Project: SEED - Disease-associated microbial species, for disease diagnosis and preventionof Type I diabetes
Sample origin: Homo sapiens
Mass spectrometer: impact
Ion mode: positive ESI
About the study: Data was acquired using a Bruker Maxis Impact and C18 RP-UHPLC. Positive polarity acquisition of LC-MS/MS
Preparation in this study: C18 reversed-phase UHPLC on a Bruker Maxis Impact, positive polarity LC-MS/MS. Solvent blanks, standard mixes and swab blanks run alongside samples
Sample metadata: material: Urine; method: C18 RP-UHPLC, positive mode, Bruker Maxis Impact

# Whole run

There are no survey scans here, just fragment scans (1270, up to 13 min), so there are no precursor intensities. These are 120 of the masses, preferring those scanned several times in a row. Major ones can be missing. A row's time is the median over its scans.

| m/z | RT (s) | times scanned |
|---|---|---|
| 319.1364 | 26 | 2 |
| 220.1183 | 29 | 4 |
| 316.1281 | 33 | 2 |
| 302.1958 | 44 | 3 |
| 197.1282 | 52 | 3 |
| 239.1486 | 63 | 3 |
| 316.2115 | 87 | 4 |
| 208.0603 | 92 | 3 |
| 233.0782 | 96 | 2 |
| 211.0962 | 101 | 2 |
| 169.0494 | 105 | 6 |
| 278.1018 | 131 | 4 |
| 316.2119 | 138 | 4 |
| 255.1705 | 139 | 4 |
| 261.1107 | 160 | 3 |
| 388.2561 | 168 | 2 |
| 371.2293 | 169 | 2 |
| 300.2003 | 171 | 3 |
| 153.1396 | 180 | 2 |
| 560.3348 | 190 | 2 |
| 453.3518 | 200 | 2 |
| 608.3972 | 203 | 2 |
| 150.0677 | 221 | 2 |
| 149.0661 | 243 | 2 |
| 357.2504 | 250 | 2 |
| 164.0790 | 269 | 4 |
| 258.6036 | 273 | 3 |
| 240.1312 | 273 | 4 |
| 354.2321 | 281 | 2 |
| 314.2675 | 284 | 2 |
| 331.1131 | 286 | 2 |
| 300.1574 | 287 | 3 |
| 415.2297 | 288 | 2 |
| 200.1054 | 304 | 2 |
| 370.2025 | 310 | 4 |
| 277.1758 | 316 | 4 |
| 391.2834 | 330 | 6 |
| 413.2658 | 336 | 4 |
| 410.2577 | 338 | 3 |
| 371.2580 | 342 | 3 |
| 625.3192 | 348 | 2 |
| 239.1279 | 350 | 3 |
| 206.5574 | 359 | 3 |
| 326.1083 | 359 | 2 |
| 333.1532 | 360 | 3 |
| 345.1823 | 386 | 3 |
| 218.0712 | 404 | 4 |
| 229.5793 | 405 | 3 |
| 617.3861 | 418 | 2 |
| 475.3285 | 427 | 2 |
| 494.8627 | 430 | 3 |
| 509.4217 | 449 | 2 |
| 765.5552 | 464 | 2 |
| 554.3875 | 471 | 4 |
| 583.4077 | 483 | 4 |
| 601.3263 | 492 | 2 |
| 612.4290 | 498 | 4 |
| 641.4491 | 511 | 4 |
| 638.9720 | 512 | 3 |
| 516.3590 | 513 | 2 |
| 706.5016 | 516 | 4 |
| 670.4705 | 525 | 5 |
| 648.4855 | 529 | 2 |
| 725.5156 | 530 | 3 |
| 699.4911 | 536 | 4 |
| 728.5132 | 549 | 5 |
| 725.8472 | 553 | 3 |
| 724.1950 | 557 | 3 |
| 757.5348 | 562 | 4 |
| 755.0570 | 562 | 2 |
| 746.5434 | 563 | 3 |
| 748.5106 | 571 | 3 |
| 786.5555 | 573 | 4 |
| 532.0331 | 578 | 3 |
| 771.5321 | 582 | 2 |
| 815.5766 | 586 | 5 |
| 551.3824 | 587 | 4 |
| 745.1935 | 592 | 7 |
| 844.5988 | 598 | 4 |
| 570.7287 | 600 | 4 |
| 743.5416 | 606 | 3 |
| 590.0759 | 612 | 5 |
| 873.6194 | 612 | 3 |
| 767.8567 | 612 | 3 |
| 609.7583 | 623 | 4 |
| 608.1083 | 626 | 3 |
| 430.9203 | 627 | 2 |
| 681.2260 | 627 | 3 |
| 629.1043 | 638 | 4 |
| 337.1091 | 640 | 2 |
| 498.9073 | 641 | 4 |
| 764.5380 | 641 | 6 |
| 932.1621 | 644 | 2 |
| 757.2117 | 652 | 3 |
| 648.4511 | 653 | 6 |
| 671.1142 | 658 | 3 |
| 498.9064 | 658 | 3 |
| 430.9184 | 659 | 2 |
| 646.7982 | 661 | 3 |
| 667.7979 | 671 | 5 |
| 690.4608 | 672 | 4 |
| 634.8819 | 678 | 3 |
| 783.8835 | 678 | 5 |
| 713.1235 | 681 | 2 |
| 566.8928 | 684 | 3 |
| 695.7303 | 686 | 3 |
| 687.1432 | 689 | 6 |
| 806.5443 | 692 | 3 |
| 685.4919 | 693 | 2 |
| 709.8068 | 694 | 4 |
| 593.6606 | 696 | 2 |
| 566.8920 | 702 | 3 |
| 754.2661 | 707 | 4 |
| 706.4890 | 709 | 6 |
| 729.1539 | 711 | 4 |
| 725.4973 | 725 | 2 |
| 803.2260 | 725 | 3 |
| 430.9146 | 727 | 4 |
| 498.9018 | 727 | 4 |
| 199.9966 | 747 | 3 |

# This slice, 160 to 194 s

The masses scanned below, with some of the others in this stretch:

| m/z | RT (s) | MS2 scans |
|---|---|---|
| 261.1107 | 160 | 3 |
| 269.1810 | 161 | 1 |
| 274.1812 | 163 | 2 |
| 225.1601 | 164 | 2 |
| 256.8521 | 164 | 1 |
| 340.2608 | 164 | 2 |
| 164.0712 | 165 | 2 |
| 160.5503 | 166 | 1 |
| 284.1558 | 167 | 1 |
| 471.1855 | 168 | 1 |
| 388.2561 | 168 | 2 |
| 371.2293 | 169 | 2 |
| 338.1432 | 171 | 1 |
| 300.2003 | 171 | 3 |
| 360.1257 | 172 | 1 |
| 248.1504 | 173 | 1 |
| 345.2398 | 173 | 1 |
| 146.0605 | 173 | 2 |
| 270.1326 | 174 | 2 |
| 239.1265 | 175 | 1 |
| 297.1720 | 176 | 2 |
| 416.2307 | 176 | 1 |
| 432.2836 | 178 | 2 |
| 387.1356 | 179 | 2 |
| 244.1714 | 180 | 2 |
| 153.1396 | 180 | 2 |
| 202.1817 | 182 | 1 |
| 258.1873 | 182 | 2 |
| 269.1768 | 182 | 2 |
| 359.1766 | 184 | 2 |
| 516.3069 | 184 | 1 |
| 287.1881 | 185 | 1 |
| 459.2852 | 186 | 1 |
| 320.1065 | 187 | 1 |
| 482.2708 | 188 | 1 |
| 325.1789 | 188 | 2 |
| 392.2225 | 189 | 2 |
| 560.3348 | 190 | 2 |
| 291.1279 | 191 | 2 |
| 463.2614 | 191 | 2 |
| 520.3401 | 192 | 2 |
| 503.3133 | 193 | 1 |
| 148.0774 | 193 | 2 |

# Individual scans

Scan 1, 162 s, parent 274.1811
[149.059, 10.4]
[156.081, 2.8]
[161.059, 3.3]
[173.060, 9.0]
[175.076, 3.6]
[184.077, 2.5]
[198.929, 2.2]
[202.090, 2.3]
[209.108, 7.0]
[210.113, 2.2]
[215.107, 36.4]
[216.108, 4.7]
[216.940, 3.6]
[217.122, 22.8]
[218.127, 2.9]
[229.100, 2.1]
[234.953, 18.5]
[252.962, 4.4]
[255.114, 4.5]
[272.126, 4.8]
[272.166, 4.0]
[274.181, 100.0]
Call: Composition C17H24NO2+; not identified further. Confidence 0.95. Likely class: Morphinans.
Peak assignments: 274.181 = C17H24NO2+ (precursor); 217.122 = C14H17O2+ loss of C3H7N; 215.107 = C14H15O2+ loss of C3H9N; 175.076 = C11H11O2+ loss of C6H13N; 173.060 = C11H9O2+; 161.059 = C10H9O2+; 156.081 = C11H10N+; 149.059 = C9H9O2+

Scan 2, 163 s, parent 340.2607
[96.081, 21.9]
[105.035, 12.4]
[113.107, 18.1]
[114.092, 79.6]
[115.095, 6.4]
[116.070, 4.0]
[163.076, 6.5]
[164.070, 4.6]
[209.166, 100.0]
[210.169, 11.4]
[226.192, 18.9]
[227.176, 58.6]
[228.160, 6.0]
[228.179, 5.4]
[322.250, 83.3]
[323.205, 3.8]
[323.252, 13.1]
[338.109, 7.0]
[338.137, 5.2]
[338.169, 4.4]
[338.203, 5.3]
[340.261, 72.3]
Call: Likely O=C1CCCCCNC(=O)CCCCCNC(=O)CCCCCN1 (C18H33N3O3, [M+H]+). Confidence 0.72. Likely class: Lactams.
Candidates for C18H33N3O3 [M+H]+, with the chance of each: O=C1CCCCCNC(=O)CCCCCNC(=O)CCCCCN1: 72%; not listed: 28%
Peak assignments: 340.261 = C18H34N3O3+ (precursor); 322.250 = C18H32N3O2+ loss of H2O; 228.160 = C12H22NO3+; 227.176 = C12H23N2O2+; 226.192 = C12H24N3O+; 209.166 = C12H21N2O+; 164.070 = C9H10NO2+; 163.076 = C10H11O2+; 114.092 = C6H12NO+; 113.107 = C6H13N2+; 105.035 = C7H5O+; 96.081 = C6H10N+

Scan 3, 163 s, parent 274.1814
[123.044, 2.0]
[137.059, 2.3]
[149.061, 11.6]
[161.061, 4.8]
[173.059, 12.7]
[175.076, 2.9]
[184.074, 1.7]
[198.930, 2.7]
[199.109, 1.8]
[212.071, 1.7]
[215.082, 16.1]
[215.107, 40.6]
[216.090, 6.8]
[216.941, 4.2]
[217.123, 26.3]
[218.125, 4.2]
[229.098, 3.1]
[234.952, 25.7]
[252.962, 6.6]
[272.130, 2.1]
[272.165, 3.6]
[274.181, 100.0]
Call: Composition C17H24NO2+; not identified further. Confidence 0.95. Likely class: Morphinans.
Peak assignments: 274.181 = C17H24NO2+ (precursor); 217.123 = C14H17O2+ loss of C3H7N; 215.107 = C14H15O2+ loss of C3H9N; 199.109 = C14H15O+ loss of C3H9NO; 175.076 = C11H11O2+ loss of C6H13N; 173.059 = C11H9O2+; 161.061 = C10H9O2+; 149.061 = C9H9O2+; 137.059 = C8H9O2+; 123.044 = C7H7O2+

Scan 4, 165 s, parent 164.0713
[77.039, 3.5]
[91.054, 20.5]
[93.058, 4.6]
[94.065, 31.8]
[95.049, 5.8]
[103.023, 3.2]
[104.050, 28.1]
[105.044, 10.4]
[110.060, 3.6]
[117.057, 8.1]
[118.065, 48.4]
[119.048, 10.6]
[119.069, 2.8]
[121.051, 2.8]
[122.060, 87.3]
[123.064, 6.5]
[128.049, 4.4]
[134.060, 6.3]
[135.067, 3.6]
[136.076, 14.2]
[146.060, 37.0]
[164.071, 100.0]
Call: Composition C9H10NO2+; not identified further. Confidence 1.00.
Peak assignments: 164.071 = C9H10NO2+ (precursor); 146.060 = C9H8NO+ loss of H2O; 136.076 = C8H10NO+ loss of CO; 134.060 = C8H8NO+ loss of CH2O; 128.049 = C9H6N+ loss of 2 H2O; 122.060 = C7H8NO+ loss of C2H2O; 119.048 = C8H7O+ loss of CH3NO; 118.065 = C8H8N+ loss of CH2O2; 110.060 = C6H8NO+ loss of C3H2O; 104.050 = C7H6N+ loss of C2H4O2; 95.049 = C6H7O+ loss of C3H3NO; 94.065 = C6H8N+ loss of C3H2O2; 91.054 = C7H7+ loss of C2H3NO2

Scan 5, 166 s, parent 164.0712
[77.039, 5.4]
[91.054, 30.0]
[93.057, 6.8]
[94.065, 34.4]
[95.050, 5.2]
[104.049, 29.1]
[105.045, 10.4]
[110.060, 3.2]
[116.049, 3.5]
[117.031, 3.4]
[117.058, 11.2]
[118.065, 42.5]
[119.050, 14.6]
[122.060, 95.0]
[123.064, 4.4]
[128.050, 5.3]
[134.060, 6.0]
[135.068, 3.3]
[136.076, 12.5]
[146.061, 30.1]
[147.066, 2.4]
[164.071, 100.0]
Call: Composition C9H10NO2+; not identified further. Confidence 1.00.
Peak assignments: 164.071 = C9H10NO2+ (precursor); 146.061 = C9H8NO+ loss of H2O; 136.076 = C8H10NO+ loss of CO; 134.060 = C8H8NO+ loss of CH2O; 128.050 = C9H6N+ loss of 2 H2O; 122.060 = C7H8NO+ loss of C2H2O; 119.050 = C8H7O+ loss of CH3NO; 118.065 = C8H8N+ loss of CH2O2; 104.049 = C7H6N+ loss of C2H4O2; 95.050 = C6H7O+ loss of C3H3NO; 94.065 = C6H8N+ loss of C3H2O2; 91.054 = C7H7+ loss of C2H3NO2; 77.039 = C6H5+ loss of C3H5NO2

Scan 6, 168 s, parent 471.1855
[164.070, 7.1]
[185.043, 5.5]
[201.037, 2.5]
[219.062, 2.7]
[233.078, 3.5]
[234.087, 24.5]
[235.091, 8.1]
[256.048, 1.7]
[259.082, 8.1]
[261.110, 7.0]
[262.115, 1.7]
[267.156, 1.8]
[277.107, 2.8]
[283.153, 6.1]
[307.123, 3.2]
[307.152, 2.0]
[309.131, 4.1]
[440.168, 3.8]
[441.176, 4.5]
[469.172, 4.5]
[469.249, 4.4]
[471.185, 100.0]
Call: C20H32NaO11+; most likely C20H32O11 as [M+Na]+. No structure assigned. Confidence 0.94.
Candidates for C20H32O11 [M+Na]+, with the chance of each: COc1cc(CCCO)cc(OC)c1OC(CO)COC1OC(CO)C(O)C(O)C1O (in silico): 16%; COc1cc(OC(CO)COC2OC(CO)C(O)C(O)C2O)c(OC)cc1CCCO: 8%; not listed: 76%
Peak assignments: 471.185 = C20H32NaO11+ (precursor); 441.176 = C19H30NaO10+ loss of CH2O; 309.131 = C14H22NaO6+; 261.110 = C13H18NaO4+; 259.082 = C11H15O7+; 219.062 = C10H12NaO4+

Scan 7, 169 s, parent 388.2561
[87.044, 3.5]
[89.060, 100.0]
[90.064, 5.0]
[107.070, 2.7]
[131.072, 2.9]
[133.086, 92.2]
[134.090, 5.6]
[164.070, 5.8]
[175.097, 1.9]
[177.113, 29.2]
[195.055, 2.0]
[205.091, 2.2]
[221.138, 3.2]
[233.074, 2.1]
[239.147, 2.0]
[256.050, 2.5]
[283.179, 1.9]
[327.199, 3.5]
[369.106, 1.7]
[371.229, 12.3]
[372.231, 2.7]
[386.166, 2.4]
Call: C16H34O9, seen as [M+NH4]+; assigned to Octaethylene glycol, OCCOCCOCCOCCOCCOCCOCCOCCO. Confidence 0.92. Likely class: Organooxygen compounds.
Candidates for C16H34O9 [M+NH4]+, with the chance of each: Octaethylene glycol, OCCOCCOCCOCCOCCOCCOCCOCCO: 92%; not listed: 8%
Peak assignments: 371.229 = C16H35O9+ loss of NH3; 177.113 = C8H17O4+ (piece *CCOCCOCCOCCO); 164.070 = C9H10NO2+; 133.086 = C6H13O3+ (piece *CCOCCOCCO); 89.060 = C4H9O2+ (piece *CCOCCO)

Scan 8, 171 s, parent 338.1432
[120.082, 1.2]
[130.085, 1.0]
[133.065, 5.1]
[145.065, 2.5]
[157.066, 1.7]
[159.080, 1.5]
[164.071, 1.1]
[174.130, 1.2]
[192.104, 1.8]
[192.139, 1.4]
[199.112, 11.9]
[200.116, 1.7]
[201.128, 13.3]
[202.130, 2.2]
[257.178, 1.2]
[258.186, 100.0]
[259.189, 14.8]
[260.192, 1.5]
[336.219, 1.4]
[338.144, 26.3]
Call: C17H24NO4S+; most likely C17H23NO4S as [M+H]+. No structure assigned. Confidence 0.97. Likely class: Morphinans.
Candidates for C17H23NO4S [M+H]+, with the chance of each: CN1CCC23CCCCC2C1Cc1ccc(OS(=O)(=O)O)cc13 (in silico): 15%; not listed: 85%
Peak assignments: 338.144 = C17H24NO4S+ (precursor); 258.186 = C17H24NO+ loss of SO3; 133.065 = C9H9O+

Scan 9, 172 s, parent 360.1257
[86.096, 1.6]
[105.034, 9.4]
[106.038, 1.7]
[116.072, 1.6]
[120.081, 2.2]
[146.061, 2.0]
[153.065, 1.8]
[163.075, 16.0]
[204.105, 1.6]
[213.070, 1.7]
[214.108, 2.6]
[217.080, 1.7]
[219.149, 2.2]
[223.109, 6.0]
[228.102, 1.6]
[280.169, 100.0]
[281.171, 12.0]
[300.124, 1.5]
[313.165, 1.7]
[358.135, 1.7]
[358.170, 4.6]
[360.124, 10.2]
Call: Appears at about the same time as scan 8, and together they fit one molecule, C17H23NO4S, as [M+H]+ there and [M+Na]+ here. So this ion is probably C17H23NNaO4S+.
Peak assignments: 360.124 = C17H23NNaO4S+ (precursor); 280.169 = C17H23NNaO+ loss of SO3; 163.075 = C10H11O2+; 105.034 = C7H5O+

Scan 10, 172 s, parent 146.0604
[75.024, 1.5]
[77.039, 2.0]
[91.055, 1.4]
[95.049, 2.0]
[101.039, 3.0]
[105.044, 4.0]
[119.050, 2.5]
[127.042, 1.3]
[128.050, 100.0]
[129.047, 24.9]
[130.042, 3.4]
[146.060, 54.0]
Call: Composition C9H8NO+; not identified further. Confidence 1.00. Likely class: Isoquinolines and derivatives.
Peak assignments: 146.060 = C9H8NO+ (precursor); 128.050 = C9H6N+ loss of H2O

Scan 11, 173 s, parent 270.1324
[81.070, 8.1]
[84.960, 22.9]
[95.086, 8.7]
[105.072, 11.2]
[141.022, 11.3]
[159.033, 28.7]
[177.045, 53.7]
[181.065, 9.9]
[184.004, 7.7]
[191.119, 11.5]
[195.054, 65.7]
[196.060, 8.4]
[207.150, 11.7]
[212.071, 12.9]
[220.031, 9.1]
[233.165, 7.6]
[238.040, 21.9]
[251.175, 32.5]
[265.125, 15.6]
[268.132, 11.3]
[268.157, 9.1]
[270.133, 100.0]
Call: Ion formula probably C13H20NO5+. This scan alone may not settle the call. Much of the strong signal is not assigned to this ion.

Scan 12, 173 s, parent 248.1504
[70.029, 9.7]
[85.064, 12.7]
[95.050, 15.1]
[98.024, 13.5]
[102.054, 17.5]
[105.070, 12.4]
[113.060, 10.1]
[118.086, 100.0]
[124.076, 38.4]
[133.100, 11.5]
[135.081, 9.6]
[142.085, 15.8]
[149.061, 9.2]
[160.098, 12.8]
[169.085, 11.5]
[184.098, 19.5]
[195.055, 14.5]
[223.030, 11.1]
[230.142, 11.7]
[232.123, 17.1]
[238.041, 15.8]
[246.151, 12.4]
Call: Ion formula probably C11H22NO5+. Confidence 0.80.
Candidates for C11H21NO5 [M+H]+, with the chance of each: CC(C)(CO)C(O)C(=O)NCCC(=O)CCO: 16%; CCOC(=O)CCNC(=O)C(O)C(C)(C)CO: 6%; not listed: 78%
Peak assignments: 184.098 = C9H14NO3+; 169.085 = C9H13O3+; 160.098 = C7H14NO3+ loss of C4H8O2; 149.061 = C9H9O2+; 142.085 = C7H12NO2+; 135.081 = C9H11O+; 133.100 = C10H13+; 124.076 = C7H10NO+; 118.086 = C5H12NO2+; 113.060 = C6H9O2+; 105.070 = C8H9+; 102.054 = C4H8NO2+; 98.024 = C4H4NO2+; 95.050 = C6H7O+; 85.064 = C5H9O+; 70.029 = C3H4NO+

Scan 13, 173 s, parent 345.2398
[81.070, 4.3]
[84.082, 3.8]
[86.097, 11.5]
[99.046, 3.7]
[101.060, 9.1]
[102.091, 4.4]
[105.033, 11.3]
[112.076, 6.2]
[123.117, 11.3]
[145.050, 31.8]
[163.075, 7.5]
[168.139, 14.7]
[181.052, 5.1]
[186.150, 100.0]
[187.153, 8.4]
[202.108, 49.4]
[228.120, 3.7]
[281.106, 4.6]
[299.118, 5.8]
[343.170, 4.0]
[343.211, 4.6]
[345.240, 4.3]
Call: C17H33N2O5+; most likely C17H32N2O5 as [M+H]+. No structure assigned. Confidence 0.74. Likely class: Carboxylic acids and derivatives. This scan alone may not settle the call.
Peak assignments: 345.240 = C17H33N2O5+ (precursor); 202.108 = C9H16NO4+; 186.150 = C10H20NO2+; 168.139 = C10H18NO+; 163.075 = C10H11O2+; 145.050 = C6H9O4+; 123.117 = C9H15+; 112.076 = C6H10NO+; 105.033 = C7H5O+; 102.091 = C5H12NO+; 101.060 = C5H9O2+; 86.097 = C5H12N+; 81.070 = C6H9+

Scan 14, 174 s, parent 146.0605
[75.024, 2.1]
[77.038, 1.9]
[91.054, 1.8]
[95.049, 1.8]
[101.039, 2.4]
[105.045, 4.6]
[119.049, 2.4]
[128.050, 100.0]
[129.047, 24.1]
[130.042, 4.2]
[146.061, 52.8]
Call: Composition C9H8NO+; not identified further. Confidence 1.00. Likely class: Isoquinolines and derivatives.
Peak assignments: 146.061 = C9H8NO+ (precursor); 128.050 = C9H6N+ loss of H2O

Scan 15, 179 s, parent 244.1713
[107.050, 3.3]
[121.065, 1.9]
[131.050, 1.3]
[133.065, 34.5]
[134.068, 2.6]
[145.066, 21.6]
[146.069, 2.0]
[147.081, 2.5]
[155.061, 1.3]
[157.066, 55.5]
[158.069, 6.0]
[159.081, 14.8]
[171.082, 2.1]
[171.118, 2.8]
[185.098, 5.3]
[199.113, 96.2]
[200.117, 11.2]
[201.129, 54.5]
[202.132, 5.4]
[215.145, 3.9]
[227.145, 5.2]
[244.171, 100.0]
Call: Neutral formula C16H21NO ([M+H]+); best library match Norlevorphanol, SMILES Oc1ccc2c(c1)C13CCCCC1C(C2)NCC3. Belongs to Alkaloids and derivatives > Morphinans.
Peak assignments: 244.171 = C16H22NO+ (precursor); 227.145 = C16H19O+ loss of NH3; 215.145 = C15H19O+ loss of CH3N; 201.129 = C14H17O+ loss of C2H5N; 199.113 = C14H15O+ loss of C2H7N; 185.098 = C13H13O+ loss of C3H9N; 171.118 = C13H15+ loss of C3H7NO; 171.082 = C12H11O+ loss of C4H11N; 159.081 = C11H11O+ loss of C5H11N; 157.066 = C11H9O+ loss of C5H13N; 147.081 = C10H11O+ loss of C6H11N; 145.066 = C10H9O+ loss of C6H13N; 133.065 = C9H9O+; 131.050 = C9H7O+; 121.065 = C8H9O+; 107.050 = C7H7O+ hydroxybenzyl

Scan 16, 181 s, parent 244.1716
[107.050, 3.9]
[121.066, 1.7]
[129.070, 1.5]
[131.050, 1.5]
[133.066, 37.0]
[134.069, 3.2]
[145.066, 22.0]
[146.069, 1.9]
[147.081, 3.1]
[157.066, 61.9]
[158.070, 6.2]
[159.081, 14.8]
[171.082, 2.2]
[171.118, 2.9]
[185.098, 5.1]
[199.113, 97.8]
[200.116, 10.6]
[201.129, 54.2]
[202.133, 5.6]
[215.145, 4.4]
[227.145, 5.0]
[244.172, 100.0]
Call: [M+H]+, C16H21NO, C1CNC2Cc3ccc(O)cc3C13CCCCC23, Norlevorphanol [level 2]. Compound class: Morphinans.
Peak assignments: 244.172 = C16H22NO+ (precursor); 227.145 = C16H19O+ loss of NH3; 215.145 = C15H19O+ loss of CH3N; 201.129 = C14H17O+ loss of C2H5N; 199.113 = C14H15O+ loss of C2H7N; 171.118 = C13H15+ loss of C3H7NO; 171.082 = C12H11O+ loss of C4H11N; 159.081 = C11H11O+ loss of C5H11N; 157.066 = C11H9O+ loss of C5H13N; 147.081 = C10H11O+ loss of C6H11N; 145.066 = C10H9O+ loss of C6H13N; 133.066 = C9H9O+; 131.050 = C9H7O+; 129.070 = C10H9+; 121.066 = C8H9O+; 107.050 = C7H7O+ hydroxybenzyl

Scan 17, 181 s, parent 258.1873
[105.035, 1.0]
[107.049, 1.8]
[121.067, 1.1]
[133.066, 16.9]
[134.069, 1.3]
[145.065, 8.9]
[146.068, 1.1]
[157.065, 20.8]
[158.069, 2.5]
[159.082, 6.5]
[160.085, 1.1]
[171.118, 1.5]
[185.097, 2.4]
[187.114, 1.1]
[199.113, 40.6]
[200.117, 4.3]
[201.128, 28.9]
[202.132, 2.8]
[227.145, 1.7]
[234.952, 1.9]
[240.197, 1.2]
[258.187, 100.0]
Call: Composition C17H24NO+; not identified further. Confidence 1.00. Likely class: Morphinans.
Peak assignments: 258.187 = C17H24NO+ (precursor); 201.128 = C14H17O+ loss of C3H7N; 199.113 = C14H15O+ loss of C3H9N; 185.097 = C13H13O+ loss of C4H11N; 159.082 = C11H11O+ loss of C6H13N; 157.065 = C11H9O+; 145.065 = C10H9O+; 133.066 = C9H9O+; 107.049 = C7H7O+

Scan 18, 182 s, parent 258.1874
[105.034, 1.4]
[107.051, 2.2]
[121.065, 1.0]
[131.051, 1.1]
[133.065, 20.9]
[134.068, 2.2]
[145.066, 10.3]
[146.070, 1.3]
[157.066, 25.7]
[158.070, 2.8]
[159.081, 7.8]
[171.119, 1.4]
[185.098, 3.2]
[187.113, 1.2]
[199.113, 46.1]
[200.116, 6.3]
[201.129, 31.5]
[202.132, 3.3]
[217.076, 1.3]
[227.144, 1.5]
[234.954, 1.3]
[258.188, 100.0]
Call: Composition C17H24NO+; not identified further. Confidence 1.00. Likely class: Morphinans.
Peak assignments: 258.188 = C17H24NO+ (precursor); 201.129 = C14H17O+ loss of C3H7N; 199.113 = C14H15O+ loss of C3H9N; 159.081 = C11H11O+ loss of C6H13N; 157.066 = C11H9O+; 145.066 = C10H9O+; 133.065 = C9H9O+; 107.051 = C7H7O+

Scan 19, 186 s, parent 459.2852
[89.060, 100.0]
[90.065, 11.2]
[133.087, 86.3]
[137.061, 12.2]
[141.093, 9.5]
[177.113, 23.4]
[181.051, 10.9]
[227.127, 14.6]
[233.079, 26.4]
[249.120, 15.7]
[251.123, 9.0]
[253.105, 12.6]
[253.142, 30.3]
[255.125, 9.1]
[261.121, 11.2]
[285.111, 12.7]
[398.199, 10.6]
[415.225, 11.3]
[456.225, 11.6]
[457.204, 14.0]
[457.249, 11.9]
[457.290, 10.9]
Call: Likely decaethylene glycol, OCCOCCOCCOCCOCCOCCOCCOCCOCCOCCO (C20H42O11, [M+H]+). This scan alone may not settle the call. Confidence 0.76.
Candidates for C20H42O11 [M+H]+, with the chance of each: decaethylene glycol, OCCOCCOCCOCCOCCOCCOCCOCCOCCOCCO: 76%; not listed: 24%
Peak assignments: 233.079 = C13H13O4+; 227.127 = C12H19O4+; 181.051 = C9H9O4+; 177.113 = C8H17O4+ (piece *CCOCCOCCOCCO); 137.061 = C8H9O2+; 133.087 = C6H13O3+ (piece *CCOCCOCCO); 89.060 = C4H9O2+ (piece *CCOCCO)

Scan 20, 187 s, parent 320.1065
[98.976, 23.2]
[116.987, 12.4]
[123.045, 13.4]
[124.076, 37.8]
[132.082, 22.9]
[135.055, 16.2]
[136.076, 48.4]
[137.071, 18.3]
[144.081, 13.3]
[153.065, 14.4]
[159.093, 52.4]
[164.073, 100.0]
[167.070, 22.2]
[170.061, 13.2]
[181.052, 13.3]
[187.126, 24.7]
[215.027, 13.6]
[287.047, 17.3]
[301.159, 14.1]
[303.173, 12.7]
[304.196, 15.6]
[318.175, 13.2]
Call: Formula candidates: C15H18N3O3S+, score 0.72. Top candidate: [M+H]+ of C15H17N3O3S. Under C15H18N3O3S+: fragment formulas: 215.027 C11H7N2OS+, 167.070 C9H11O3+, 153.065 C7H9N2O2+, 144.081 C10H10N+, 137.071 C7H9N2O+, 136.076 C8H10NO+, 135.055 C7H7N2O+, 132.082 C9H10N+, 124.076 C7H10NO+, 123.045 C7H7O2+.

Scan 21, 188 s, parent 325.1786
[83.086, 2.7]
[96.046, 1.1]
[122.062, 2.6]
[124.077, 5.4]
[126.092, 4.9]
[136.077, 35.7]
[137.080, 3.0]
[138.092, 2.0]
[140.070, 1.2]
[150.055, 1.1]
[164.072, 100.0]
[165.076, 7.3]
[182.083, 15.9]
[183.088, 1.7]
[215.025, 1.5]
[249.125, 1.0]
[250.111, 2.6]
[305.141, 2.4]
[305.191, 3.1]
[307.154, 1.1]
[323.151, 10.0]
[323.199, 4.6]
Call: Ion formula probably C16H25N2O5+. This spectrum alone may not be enough to confirm it. Much of the strong signal is not assigned to this ion.

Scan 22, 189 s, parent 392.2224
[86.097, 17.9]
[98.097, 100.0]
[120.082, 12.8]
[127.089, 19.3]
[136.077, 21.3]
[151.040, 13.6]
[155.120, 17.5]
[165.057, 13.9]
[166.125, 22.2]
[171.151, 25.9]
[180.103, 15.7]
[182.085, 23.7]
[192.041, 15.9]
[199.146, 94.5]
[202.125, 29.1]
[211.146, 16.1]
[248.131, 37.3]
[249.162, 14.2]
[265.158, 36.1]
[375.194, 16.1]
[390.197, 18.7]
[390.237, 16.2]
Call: Mass differences fit NH3 to 375.194. Fragments with one fitting formula: 98.097 C6H12N+, 86.097 C5H12N+.

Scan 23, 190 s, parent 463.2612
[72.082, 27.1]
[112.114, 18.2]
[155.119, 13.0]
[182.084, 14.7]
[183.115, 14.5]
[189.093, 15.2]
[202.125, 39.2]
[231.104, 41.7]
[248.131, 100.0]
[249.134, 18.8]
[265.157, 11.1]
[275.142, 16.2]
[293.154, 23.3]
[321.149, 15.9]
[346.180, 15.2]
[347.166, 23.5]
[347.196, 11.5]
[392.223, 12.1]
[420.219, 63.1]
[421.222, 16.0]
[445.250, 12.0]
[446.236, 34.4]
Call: Formula candidates: C25H39N2O4S+, score 0.44; C20H39N4O6S+, score 0.10. Mass differences fit NH3 to 446.236, H2O to 445.250. Fragments with one fitting formula: 155.119 C8H15N2O+, 112.114 C7H14N+, 72.082 C4H10N+.

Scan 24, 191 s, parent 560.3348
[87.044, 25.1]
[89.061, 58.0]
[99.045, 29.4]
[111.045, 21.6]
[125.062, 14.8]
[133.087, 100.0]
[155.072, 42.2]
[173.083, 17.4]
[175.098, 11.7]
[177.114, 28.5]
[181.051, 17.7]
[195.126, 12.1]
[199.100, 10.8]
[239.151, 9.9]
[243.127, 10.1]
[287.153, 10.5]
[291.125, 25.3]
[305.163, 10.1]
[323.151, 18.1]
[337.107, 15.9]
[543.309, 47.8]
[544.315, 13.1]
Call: Composition C24H50NO13+; not identified further. Confidence 0.99.
Peak assignments: 181.051 = C9H9O4+; 175.098 = C8H15O4+; 133.087 = C6H13O3+; 111.045 = C6H7O2+; 99.045 = C5H7O2+; 89.061 = C4H9O2+; 87.044 = C4H7O2+

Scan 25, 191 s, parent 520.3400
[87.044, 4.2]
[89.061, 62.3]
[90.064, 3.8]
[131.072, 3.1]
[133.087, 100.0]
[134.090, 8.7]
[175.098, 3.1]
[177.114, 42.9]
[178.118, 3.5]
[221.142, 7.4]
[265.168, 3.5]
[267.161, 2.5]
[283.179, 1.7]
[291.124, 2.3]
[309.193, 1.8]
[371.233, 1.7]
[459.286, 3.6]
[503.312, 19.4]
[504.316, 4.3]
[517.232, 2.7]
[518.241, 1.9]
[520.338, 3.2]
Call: Composition C22H50NO12+; not identified further. Confidence 0.97. Likely class: Organooxygen compounds.
Peak assignments: 133.087 = C6H13O3+; 89.061 = C4H9O2+; 87.044 = C4H7O2+

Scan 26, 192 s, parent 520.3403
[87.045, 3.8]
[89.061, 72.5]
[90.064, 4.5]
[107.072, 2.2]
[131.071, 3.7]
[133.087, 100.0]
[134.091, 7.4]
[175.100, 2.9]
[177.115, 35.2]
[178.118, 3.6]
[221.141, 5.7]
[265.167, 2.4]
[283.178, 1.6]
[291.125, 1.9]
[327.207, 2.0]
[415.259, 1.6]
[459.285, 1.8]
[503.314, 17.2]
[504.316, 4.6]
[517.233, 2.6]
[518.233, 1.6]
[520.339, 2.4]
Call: Composition C22H50NO12+; not identified further. Confidence 0.97. Likely class: Organooxygen compounds.
Peak assignments: 89.061 = C4H9O2+

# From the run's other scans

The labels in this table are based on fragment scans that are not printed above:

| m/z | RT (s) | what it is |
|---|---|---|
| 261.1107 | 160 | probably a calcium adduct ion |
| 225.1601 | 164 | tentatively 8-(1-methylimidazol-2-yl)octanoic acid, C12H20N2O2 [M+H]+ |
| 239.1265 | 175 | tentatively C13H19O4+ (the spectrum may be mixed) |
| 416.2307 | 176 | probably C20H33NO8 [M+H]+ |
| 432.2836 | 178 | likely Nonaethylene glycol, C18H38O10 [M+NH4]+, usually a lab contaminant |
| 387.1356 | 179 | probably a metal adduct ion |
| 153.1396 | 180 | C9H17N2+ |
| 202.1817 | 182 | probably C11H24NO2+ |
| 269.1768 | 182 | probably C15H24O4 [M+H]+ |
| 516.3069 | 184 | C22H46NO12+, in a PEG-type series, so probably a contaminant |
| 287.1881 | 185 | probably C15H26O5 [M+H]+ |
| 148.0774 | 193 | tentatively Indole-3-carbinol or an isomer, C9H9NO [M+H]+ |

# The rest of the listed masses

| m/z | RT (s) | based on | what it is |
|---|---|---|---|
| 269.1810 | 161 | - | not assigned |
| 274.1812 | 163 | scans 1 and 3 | C17H24NO2+ |
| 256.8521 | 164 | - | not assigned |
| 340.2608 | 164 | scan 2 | likely O=C1CCCCCNC(=O)CCCCCNC(=O)CCCCCN1, C18H33N3O3 [M+H]+, usually a lab contaminant |
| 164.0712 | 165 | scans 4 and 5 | C9H10NO2+ |
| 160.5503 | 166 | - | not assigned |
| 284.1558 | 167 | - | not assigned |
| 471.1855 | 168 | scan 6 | probably C20H32O11 [M+Na]+ |
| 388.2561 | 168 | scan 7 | Octaethylene glycol, C16H34O9 [M+NH4]+, usually a lab contaminant |
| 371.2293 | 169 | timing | probably [M+H]+ of the molecule that gives 388.2561 (Octaethylene glycol), usually a lab contaminant |
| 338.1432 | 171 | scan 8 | probably C17H23NO4S [M+H]+ |
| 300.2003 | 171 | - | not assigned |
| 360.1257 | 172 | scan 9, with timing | probably [M+Na]+ of the molecule that gives 338.1432 (C17H23NO4S) |
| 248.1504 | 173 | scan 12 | tentatively C11H22NO5+ |
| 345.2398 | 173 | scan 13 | probably C17H32N2O5 [M+H]+ |
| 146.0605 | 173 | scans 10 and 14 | C9H8NO+ |
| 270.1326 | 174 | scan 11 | tentatively C13H20NO5+ (the spectrum may be mixed) |
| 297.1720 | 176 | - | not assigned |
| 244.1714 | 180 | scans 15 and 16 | putatively Norlevorphanol, C16H21NO [M+H]+ |
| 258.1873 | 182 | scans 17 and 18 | C17H24NO+ |
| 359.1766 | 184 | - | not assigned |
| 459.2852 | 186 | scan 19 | likely decaethylene glycol, C20H42O11 [M+H]+, usually a lab contaminant |
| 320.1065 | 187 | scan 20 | not assigned |
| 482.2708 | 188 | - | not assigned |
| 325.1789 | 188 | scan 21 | tentatively C16H25N2O5+ (the spectrum may be mixed) |
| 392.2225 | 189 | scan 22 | not assigned |
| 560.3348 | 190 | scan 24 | C24H50NO13+, in a PEG-type series, so probably a contaminant |
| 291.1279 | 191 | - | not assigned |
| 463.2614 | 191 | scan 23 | not assigned |
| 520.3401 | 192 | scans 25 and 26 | C22H50NO12+, in a PEG-type series, so probably a contaminant |
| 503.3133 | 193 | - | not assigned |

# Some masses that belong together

- At 168 s, 2 masses probably come from one molecule, Octaethylene glycol (C16H34O9), usually a lab contaminant: 388.2561 [M+NH4]+ and 371.2293 [M+H]+.
- At 171 s, 2 masses probably come from one molecule, C17H23NO4S: 338.1432 [M+H]+ and 360.1257 [M+Na]+.